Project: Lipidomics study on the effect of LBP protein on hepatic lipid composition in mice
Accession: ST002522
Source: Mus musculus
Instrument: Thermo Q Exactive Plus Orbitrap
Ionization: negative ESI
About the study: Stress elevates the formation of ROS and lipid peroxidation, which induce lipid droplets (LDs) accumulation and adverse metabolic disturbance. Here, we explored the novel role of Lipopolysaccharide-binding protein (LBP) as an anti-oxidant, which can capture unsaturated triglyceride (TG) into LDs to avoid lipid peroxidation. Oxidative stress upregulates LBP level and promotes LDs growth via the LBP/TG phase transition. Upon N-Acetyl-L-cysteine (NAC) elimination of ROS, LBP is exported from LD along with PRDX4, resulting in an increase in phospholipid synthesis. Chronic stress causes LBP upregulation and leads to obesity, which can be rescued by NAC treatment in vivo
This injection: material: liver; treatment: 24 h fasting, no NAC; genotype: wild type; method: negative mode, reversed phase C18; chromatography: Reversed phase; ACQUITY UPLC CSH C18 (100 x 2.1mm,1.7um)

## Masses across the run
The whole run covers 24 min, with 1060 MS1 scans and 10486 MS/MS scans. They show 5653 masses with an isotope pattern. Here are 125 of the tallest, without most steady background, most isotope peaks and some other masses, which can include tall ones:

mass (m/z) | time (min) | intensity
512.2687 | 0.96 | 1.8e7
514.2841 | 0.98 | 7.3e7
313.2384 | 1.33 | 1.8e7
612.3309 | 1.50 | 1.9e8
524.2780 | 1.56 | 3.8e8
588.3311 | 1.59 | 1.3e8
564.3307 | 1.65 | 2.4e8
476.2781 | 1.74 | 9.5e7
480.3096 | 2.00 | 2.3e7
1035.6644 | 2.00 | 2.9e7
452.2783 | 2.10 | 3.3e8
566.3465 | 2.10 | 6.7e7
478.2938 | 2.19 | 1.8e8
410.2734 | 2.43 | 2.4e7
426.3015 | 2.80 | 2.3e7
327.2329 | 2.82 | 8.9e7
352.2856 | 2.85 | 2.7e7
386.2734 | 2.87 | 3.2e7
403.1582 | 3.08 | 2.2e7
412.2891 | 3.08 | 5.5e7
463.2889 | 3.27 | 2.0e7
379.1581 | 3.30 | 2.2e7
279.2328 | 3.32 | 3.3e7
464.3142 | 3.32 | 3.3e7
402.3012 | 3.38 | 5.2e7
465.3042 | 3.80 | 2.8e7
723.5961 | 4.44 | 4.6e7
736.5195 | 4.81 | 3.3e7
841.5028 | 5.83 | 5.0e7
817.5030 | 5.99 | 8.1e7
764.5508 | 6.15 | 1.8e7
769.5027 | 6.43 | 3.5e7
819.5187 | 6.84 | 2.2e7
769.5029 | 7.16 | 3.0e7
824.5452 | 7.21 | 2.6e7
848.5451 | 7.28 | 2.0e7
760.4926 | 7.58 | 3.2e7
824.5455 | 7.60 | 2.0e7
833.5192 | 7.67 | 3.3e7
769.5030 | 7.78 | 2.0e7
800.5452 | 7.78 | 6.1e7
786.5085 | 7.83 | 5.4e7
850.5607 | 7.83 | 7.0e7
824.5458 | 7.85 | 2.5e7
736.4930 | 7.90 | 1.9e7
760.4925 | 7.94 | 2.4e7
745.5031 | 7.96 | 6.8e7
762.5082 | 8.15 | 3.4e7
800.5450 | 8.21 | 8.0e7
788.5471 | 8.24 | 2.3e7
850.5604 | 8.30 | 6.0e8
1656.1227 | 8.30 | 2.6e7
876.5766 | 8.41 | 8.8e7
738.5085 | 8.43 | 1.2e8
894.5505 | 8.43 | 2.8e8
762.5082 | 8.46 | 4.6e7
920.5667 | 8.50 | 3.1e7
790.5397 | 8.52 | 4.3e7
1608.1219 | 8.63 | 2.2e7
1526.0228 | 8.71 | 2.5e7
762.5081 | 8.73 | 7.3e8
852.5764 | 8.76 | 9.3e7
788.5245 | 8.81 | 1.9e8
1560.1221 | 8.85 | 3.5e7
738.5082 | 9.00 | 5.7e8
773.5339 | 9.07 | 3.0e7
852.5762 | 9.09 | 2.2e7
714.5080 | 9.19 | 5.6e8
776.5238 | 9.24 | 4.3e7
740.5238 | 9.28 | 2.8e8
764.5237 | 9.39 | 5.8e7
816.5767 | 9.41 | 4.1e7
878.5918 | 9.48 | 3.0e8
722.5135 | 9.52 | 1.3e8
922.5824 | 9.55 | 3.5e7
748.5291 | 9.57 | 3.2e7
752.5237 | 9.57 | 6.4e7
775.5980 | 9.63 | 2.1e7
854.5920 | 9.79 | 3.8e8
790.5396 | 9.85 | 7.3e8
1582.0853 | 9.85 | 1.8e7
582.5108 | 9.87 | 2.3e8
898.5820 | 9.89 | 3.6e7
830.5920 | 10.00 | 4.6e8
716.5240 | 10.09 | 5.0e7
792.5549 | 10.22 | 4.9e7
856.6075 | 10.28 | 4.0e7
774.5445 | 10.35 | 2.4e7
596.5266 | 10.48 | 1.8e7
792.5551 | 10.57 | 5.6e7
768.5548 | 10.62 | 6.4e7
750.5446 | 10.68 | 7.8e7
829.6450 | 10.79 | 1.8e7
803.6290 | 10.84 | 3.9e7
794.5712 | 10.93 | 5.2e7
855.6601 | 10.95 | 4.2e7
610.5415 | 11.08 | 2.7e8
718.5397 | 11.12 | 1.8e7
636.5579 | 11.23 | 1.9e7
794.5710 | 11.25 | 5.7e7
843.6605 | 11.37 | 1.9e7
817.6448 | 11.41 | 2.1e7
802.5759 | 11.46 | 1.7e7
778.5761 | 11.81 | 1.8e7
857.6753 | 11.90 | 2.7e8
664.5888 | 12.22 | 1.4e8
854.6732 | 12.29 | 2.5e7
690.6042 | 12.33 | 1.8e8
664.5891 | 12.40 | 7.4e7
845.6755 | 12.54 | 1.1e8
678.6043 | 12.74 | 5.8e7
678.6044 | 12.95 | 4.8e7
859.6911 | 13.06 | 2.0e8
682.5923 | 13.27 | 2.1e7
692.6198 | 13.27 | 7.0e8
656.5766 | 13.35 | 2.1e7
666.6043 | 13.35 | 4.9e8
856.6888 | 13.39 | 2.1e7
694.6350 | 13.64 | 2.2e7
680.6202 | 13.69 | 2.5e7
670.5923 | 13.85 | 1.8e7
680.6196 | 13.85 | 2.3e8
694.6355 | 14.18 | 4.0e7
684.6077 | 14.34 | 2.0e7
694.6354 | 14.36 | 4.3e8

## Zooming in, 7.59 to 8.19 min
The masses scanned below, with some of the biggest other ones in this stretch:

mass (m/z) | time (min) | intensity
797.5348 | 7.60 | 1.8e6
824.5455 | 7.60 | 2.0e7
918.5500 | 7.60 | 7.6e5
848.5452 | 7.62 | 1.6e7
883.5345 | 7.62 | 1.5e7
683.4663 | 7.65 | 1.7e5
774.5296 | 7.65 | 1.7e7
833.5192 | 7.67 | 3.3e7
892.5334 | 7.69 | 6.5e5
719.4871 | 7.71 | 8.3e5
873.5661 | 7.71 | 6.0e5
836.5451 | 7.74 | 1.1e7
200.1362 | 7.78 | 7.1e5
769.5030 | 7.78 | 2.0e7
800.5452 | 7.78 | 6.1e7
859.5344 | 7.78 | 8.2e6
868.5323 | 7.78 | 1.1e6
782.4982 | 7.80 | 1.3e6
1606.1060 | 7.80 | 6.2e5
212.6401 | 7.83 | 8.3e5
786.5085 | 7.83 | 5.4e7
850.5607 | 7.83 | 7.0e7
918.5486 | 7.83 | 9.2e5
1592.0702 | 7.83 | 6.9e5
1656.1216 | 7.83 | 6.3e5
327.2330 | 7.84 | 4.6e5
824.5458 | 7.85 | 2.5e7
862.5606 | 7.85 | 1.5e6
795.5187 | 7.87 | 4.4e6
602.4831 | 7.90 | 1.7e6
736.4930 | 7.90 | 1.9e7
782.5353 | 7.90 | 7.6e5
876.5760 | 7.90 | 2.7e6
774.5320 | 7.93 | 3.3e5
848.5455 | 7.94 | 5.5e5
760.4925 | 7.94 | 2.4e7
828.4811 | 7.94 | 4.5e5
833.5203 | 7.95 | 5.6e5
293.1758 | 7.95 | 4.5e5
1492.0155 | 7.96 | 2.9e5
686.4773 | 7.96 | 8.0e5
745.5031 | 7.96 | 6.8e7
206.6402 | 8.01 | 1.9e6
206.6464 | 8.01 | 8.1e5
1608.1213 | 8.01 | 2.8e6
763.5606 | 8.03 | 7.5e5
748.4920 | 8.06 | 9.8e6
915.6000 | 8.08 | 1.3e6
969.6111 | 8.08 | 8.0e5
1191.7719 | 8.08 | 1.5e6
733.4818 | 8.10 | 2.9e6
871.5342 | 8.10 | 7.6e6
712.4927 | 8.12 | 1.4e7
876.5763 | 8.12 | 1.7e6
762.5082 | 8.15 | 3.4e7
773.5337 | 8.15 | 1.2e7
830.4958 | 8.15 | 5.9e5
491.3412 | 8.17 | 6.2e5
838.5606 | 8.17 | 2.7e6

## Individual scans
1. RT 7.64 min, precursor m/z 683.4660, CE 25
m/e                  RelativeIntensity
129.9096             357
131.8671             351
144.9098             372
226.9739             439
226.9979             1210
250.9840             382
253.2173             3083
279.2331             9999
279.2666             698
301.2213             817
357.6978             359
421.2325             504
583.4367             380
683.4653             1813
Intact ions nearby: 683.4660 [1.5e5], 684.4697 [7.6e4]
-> Fragment formulas: 279.2331 C18H31O2-, 253.2173 C16H29O2-. Probably PA 35:3, C38H69O8P, as [M-H]-.

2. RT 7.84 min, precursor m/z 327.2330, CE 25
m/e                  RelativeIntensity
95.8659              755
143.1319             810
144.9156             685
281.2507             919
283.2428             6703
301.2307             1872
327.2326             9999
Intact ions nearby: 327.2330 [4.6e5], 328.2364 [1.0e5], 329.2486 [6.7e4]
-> Composition C22H31O2-; not identified further. May be an in-source fragment.

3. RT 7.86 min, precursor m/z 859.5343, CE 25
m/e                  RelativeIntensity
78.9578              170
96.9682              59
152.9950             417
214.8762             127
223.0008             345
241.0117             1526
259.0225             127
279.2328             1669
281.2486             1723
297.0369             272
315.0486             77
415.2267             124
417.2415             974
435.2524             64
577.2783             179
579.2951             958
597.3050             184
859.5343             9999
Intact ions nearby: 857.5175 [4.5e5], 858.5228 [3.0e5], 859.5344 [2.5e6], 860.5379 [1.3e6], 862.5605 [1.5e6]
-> [M-H]- of PI 18:1_18:2, C45H81O13P (rule-based lipid annotation).

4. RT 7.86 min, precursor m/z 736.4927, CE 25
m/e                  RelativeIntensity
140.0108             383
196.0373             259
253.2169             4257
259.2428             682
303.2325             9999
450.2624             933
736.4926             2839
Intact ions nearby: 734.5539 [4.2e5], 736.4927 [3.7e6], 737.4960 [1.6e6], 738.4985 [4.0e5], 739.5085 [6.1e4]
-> Level 3: PE 16:1_20:4 | C41H72NO8P | [M-H]-.

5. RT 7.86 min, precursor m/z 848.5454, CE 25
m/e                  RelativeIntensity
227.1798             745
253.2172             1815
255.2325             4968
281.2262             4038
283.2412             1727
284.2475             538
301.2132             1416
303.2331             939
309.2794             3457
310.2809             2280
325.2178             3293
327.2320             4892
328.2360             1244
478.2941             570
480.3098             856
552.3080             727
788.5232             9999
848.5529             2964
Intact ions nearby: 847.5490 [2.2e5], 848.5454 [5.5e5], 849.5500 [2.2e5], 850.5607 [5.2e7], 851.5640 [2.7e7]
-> The fragments point to phosphatidylcholine: PC 16:1_22:6, C46H78NO8P, [M+HCOO]-.

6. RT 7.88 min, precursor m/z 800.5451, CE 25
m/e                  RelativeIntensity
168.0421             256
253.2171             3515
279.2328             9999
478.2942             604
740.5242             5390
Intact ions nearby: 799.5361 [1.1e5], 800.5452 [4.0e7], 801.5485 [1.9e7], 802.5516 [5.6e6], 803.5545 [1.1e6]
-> Level 3: PC 16:1_18:2 | C42H78NO8P | [M+HCOO]-.

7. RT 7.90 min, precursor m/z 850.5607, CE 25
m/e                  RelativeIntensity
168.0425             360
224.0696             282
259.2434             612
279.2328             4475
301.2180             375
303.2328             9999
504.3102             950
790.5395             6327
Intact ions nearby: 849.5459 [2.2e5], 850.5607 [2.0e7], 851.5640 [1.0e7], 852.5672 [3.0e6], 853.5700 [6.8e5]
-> Fragments: 790.5395 C45H77NO8P-, 504.3102 C25H47NO7P-, 303.2328 C20H31O2-, 279.2328 C18H31O2-. Level 3: PC 18:2_20:4 | C46H80NO8P | [M+HCOO]-.

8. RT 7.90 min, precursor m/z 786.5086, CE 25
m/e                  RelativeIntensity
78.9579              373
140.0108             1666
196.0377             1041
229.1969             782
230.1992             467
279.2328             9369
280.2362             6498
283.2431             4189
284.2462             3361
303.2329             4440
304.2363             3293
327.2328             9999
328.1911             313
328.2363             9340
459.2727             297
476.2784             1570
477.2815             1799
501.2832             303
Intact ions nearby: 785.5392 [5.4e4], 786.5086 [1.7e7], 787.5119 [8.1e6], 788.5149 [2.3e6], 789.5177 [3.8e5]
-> Assigned product ions: 327.2328 C22H31O2-, 303.2329 C20H31O2-, 283.2431 C21H31-, 279.2328 C18H31O2-. Lipid: PE 40:8 (C45H74NO8P, [M-H]-).

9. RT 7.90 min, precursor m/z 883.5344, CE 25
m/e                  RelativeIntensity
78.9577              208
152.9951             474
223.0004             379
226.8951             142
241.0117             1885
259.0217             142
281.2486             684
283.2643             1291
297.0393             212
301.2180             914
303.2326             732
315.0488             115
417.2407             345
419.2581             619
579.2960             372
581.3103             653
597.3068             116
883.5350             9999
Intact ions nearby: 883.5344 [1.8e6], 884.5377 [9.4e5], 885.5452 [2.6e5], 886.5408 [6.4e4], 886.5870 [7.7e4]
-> Peaks explained: 303.2326 C20H31O2-, 283.2643 C18H35O2-, 281.2486 C18H33O2-, 241.0117 C6H10O8P-. [M-H]- of PI 38:5, C47H81O13P (rule-based lipid annotation).

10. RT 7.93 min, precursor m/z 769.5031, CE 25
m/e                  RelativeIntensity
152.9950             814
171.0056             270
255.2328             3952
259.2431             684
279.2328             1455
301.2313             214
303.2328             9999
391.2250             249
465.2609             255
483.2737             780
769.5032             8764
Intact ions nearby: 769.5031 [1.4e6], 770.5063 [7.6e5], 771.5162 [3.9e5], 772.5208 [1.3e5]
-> Assigned ions: 303.2328 C20H31O2-, 255.2328 C16H31O2-. Lipid: PG 36:4 (C42H75O10P, [M-H]-). Sum composition; the individual chains are not resolved.

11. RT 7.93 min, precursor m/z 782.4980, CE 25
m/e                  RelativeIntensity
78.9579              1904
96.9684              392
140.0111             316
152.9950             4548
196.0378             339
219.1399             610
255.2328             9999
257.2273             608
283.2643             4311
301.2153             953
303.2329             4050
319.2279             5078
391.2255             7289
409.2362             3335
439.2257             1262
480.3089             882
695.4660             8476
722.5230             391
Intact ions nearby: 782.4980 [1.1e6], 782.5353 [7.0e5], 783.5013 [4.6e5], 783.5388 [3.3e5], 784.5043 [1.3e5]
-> Fragments: 695.4660 C39H68O8P-, 391.2255 C19H36O6P-, 319.2279 C20H31O3-, 255.2328 C16H31O2-. [M-H]- of PS 16:0_20:4, C42H74NO10P (rule-based lipid annotation). Chain lengths come from the fragments; sn-positions and double-bond positions are open.

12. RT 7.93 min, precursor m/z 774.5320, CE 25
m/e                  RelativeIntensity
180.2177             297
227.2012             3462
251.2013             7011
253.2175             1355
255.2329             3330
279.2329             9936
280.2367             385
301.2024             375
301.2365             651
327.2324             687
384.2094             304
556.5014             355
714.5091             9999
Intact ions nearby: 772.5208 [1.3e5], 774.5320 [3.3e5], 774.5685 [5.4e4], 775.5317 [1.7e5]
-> Fragments are those of a phosphatidylcholine. Mass fits PC 32:2, C40H76NO8P, as [M+HCOO]-.

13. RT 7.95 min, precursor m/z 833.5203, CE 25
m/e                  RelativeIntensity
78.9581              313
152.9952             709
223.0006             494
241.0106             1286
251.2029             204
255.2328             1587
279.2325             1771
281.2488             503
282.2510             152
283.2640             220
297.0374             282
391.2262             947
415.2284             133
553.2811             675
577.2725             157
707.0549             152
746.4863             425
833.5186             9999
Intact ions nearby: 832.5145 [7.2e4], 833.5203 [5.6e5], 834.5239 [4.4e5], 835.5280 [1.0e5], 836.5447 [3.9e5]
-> Assigned product ions: 279.2325 C18H31O2-, 255.2328 C16H31O2-. PI 16:0_18:2, C43H79O13P, [M-H]-; phosphatidylinositol by its class-specific fragments. Chain lengths come from the fragments; sn-positions and double-bond positions are open.

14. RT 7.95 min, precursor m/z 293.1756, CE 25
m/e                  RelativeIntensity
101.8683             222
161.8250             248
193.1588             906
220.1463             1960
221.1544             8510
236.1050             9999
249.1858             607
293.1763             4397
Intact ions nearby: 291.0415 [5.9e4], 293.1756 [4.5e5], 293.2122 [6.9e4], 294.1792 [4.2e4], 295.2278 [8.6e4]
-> Composition C17H25O4-; not identified further.

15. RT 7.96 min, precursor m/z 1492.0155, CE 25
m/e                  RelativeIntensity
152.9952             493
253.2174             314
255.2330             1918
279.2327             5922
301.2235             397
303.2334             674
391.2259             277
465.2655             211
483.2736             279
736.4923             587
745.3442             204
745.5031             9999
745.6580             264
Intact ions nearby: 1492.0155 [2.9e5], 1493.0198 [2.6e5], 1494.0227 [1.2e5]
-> Ion formula probably C80H149O20P2-. This ion alone may not settle the call. Some main peaks are unassigned, so the spectrum may be mixed.

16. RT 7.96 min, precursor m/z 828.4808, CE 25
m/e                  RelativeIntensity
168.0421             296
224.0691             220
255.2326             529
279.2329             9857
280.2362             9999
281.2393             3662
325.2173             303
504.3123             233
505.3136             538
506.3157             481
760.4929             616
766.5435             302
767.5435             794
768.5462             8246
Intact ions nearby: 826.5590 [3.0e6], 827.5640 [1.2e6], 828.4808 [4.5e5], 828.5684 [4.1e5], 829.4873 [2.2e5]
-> Ion formula probably C44H72NNaO10P-. This ion alone may not settle the call.

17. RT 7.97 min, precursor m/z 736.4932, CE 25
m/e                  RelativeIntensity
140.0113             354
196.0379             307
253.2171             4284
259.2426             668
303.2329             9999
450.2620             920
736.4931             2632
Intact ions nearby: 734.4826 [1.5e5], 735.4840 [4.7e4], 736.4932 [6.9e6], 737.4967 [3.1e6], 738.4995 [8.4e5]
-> Fragment formulas: 450.2620 C21H41NO7P-, 303.2329 C20H31O2-, 259.2426 C19H31-, 253.2171 C16H29O2-. phosphatidylethanolamine; PE 16:1_20:4; C41H72NO8P; [M-H]-.

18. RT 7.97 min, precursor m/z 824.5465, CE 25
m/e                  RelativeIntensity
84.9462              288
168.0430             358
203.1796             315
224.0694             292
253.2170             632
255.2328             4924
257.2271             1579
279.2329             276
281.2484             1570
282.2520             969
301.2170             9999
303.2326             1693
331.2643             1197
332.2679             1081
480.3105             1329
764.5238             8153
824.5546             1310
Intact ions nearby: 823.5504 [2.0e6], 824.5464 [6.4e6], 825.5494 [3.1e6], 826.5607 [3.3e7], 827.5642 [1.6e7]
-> Level 3: PC 16:0_20:5 | C44H78NO8P | [M+HCOO]-.

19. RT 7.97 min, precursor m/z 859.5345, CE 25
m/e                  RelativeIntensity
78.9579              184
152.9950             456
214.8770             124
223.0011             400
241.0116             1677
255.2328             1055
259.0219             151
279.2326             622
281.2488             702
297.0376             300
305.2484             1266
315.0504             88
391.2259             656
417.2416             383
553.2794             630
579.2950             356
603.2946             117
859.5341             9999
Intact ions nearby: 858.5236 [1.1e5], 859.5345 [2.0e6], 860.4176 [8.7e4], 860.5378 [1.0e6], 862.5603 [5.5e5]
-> Assigned ions: 553.2794 C25H46O11P-, 391.2259 C19H36O6P-, 305.2484 C20H33O2-, 281.2488 C18H33O2-, 255.2328 C16H31O2-, 241.0116 C6H10O8P-. phosphatidylinositol; PI 36:3; C45H81O13P; [M-H]-. Sum composition; the individual chains are not resolved.

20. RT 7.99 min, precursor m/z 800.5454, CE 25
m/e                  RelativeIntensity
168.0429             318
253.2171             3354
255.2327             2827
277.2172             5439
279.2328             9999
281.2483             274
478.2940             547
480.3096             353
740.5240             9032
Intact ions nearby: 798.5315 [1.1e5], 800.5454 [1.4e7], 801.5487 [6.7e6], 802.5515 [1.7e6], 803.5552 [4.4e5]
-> [M+HCOO]- of PC 34:3, C42H78NO8P (rule-based lipid annotation).

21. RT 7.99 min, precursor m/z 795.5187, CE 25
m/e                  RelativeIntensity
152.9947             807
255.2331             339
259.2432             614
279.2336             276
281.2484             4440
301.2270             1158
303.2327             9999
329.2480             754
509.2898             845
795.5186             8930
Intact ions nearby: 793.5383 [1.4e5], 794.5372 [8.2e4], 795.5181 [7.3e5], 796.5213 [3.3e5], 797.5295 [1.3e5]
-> Level 3: PG 18:1_20:4 | C44H77O10P | [M-H]-. Double-bond positions are not determined.

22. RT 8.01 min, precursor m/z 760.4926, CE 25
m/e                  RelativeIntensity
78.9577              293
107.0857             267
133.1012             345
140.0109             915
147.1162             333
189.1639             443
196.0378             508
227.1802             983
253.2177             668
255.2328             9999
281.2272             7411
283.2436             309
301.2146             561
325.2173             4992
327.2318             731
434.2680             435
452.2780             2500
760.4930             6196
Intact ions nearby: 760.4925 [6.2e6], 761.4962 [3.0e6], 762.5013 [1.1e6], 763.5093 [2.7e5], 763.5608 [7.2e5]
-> Likely formula C43H72NO8P ([M-H]-, ion C43H71NO8P-). Class: Glycerophospholipids.

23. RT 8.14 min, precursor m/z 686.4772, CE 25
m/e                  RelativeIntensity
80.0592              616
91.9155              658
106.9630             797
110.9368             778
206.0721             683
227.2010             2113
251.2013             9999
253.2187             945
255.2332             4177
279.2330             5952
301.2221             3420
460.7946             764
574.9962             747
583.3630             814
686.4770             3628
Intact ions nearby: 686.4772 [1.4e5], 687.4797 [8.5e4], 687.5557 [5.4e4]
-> Lipid PE 32:2 (C37H70NO8P, [M-H]-); chains and positions are not fixed.

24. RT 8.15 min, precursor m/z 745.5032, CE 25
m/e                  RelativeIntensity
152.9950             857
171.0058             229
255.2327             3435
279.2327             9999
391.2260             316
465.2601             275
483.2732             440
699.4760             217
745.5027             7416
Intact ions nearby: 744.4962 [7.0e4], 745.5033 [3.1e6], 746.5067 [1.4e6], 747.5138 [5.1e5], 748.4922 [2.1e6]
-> Fragments are those of a phosphatidylglycerol (or its isomer BMP). Mass fits PG 16:0_18:2, C40H75O10P, as [M-H]-.

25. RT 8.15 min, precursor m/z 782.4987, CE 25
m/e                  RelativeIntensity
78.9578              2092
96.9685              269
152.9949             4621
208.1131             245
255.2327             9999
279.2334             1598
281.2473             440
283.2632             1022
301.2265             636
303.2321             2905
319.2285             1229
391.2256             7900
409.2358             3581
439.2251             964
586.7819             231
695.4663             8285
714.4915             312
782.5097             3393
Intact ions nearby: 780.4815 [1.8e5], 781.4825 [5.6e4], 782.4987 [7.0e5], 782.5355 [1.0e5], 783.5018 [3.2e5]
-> Fragment formulas: 695.4663 C39H68O8P-, 391.2256 C19H36O6P-, 255.2327 C16H31O2-, 152.9949 C3H6O5P-. PS 36:4, C42H74NO10P, [M-H]-; phosphatidylserine by its class-specific fragments.

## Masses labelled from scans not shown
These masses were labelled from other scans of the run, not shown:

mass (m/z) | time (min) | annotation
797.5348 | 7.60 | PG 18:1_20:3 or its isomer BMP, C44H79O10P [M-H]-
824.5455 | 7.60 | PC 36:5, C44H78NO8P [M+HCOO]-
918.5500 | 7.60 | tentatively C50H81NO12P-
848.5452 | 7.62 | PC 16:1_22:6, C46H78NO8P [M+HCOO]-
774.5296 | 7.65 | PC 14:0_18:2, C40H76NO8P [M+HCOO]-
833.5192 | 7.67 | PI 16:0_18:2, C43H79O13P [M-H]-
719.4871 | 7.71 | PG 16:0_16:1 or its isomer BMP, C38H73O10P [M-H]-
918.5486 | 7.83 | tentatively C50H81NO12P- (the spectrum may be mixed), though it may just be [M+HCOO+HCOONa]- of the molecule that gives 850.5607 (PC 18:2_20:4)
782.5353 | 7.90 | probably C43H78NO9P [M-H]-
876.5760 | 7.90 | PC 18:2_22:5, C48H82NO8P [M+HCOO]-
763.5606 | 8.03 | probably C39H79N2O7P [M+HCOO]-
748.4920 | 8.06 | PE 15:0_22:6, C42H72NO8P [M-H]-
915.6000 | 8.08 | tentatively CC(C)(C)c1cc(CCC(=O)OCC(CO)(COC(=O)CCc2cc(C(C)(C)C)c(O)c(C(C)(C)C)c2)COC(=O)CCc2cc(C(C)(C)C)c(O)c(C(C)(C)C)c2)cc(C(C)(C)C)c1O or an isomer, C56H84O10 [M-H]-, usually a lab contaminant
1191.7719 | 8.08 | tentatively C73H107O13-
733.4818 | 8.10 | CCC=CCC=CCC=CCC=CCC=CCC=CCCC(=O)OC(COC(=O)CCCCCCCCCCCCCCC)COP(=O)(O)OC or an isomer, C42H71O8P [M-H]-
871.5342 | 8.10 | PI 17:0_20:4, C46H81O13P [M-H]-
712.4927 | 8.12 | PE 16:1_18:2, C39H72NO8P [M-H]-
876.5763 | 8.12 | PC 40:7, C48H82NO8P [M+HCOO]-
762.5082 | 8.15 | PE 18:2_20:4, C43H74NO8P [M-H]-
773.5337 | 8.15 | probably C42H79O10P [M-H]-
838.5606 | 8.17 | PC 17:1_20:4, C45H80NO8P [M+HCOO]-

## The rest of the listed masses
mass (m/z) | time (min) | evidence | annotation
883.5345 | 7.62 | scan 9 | PI 38:5, C47H81O13P [M-H]-
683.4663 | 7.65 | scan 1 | likely PA 35:3, C38H69O8P [M-H]-
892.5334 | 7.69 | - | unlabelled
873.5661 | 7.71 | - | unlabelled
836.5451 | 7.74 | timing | probably [M-H+CH3COONa]- of the molecule that gives 800.5452 (PC 16:1_18:2)
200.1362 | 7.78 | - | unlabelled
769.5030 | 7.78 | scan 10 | PG 36:4 or its isomer BMP, C42H75O10P [M-H]-
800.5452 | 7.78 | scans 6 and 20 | PC 16:1_18:2, C42H78NO8P [M+HCOO]-
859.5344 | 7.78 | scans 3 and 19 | PI 18:1_18:2, C45H81O13P [M-H]-
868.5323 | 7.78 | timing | probably [M+HCOO+HCOONa]- of the molecule that gives 800.5452 (PC 16:1_18:2)
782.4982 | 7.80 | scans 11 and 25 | PS 16:0_20:4, C42H74NO10P [M-H]-
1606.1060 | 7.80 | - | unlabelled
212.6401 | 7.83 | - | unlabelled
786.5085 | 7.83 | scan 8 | PE 40:8, C45H74NO8P [M-H]-
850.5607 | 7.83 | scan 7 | PC 18:2_20:4, C46H80NO8P [M+HCOO]-
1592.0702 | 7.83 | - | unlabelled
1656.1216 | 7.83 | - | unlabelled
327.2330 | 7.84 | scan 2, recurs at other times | C22H31O2- (perhaps background, or a peak's tail)
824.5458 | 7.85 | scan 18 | PC 16:0_20:5, C44H78NO8P [M+HCOO]-
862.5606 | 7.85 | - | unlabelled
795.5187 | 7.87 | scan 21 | PG 18:1_20:4 or its isomer BMP, C44H77O10P [M-H]-
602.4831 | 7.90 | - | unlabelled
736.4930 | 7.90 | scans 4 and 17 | PE 16:1_20:4, C41H72NO8P [M-H]-
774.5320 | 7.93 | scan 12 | PC 32:2, C40H76NO8P [M+HCOO]-
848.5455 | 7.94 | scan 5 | PC 16:1_22:6, C46H78NO8P [M+HCOO]-
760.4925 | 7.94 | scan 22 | probably C43H72NO8P [M-H]-
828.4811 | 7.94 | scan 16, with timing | probably [M-H+HCOONa]- of the molecule that gives 760.4925 (C43H72NO8P)
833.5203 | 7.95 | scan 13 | PI 16:0_18:2, C43H79O13P [M-H]-
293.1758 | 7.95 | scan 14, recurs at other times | C17H25O4- (perhaps background, or a peak's tail)
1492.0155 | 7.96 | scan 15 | tentatively C80H149O20P2- (the spectrum may be mixed)
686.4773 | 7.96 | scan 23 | PE 32:2, C37H70NO8P [M-H]-
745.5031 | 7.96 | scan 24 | PG 16:0_18:2 or its isomer BMP, C40H75O10P [M-H]-
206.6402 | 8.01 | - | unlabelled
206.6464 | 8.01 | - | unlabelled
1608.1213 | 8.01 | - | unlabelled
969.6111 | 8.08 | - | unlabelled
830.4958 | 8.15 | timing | probably [M-H+HCOONa]- of the molecule that gives 762.5082 (PE 18:2_20:4)
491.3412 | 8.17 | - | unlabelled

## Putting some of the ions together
- At 7.78 min, 3 masses probably come from one molecule, PC 16:1_18:2 (C42H78NO8P): 800.5452 [M+HCOO]-, 836.5451 [M-H+CH3COONa]- and 868.5323 [M+HCOO+HCOONa]-.
- At 7.94 min, 2 masses probably come from one molecule, C43H72NO8P: 760.4925 [M-H]- and 828.4811 [M-H+HCOONa]-.
- At 8.15 min, 2 masses probably come from one molecule, PE 18:2_20:4 (C43H74NO8P): 762.5082 [M-H]- and 830.4958 [M-H+HCOONa]-.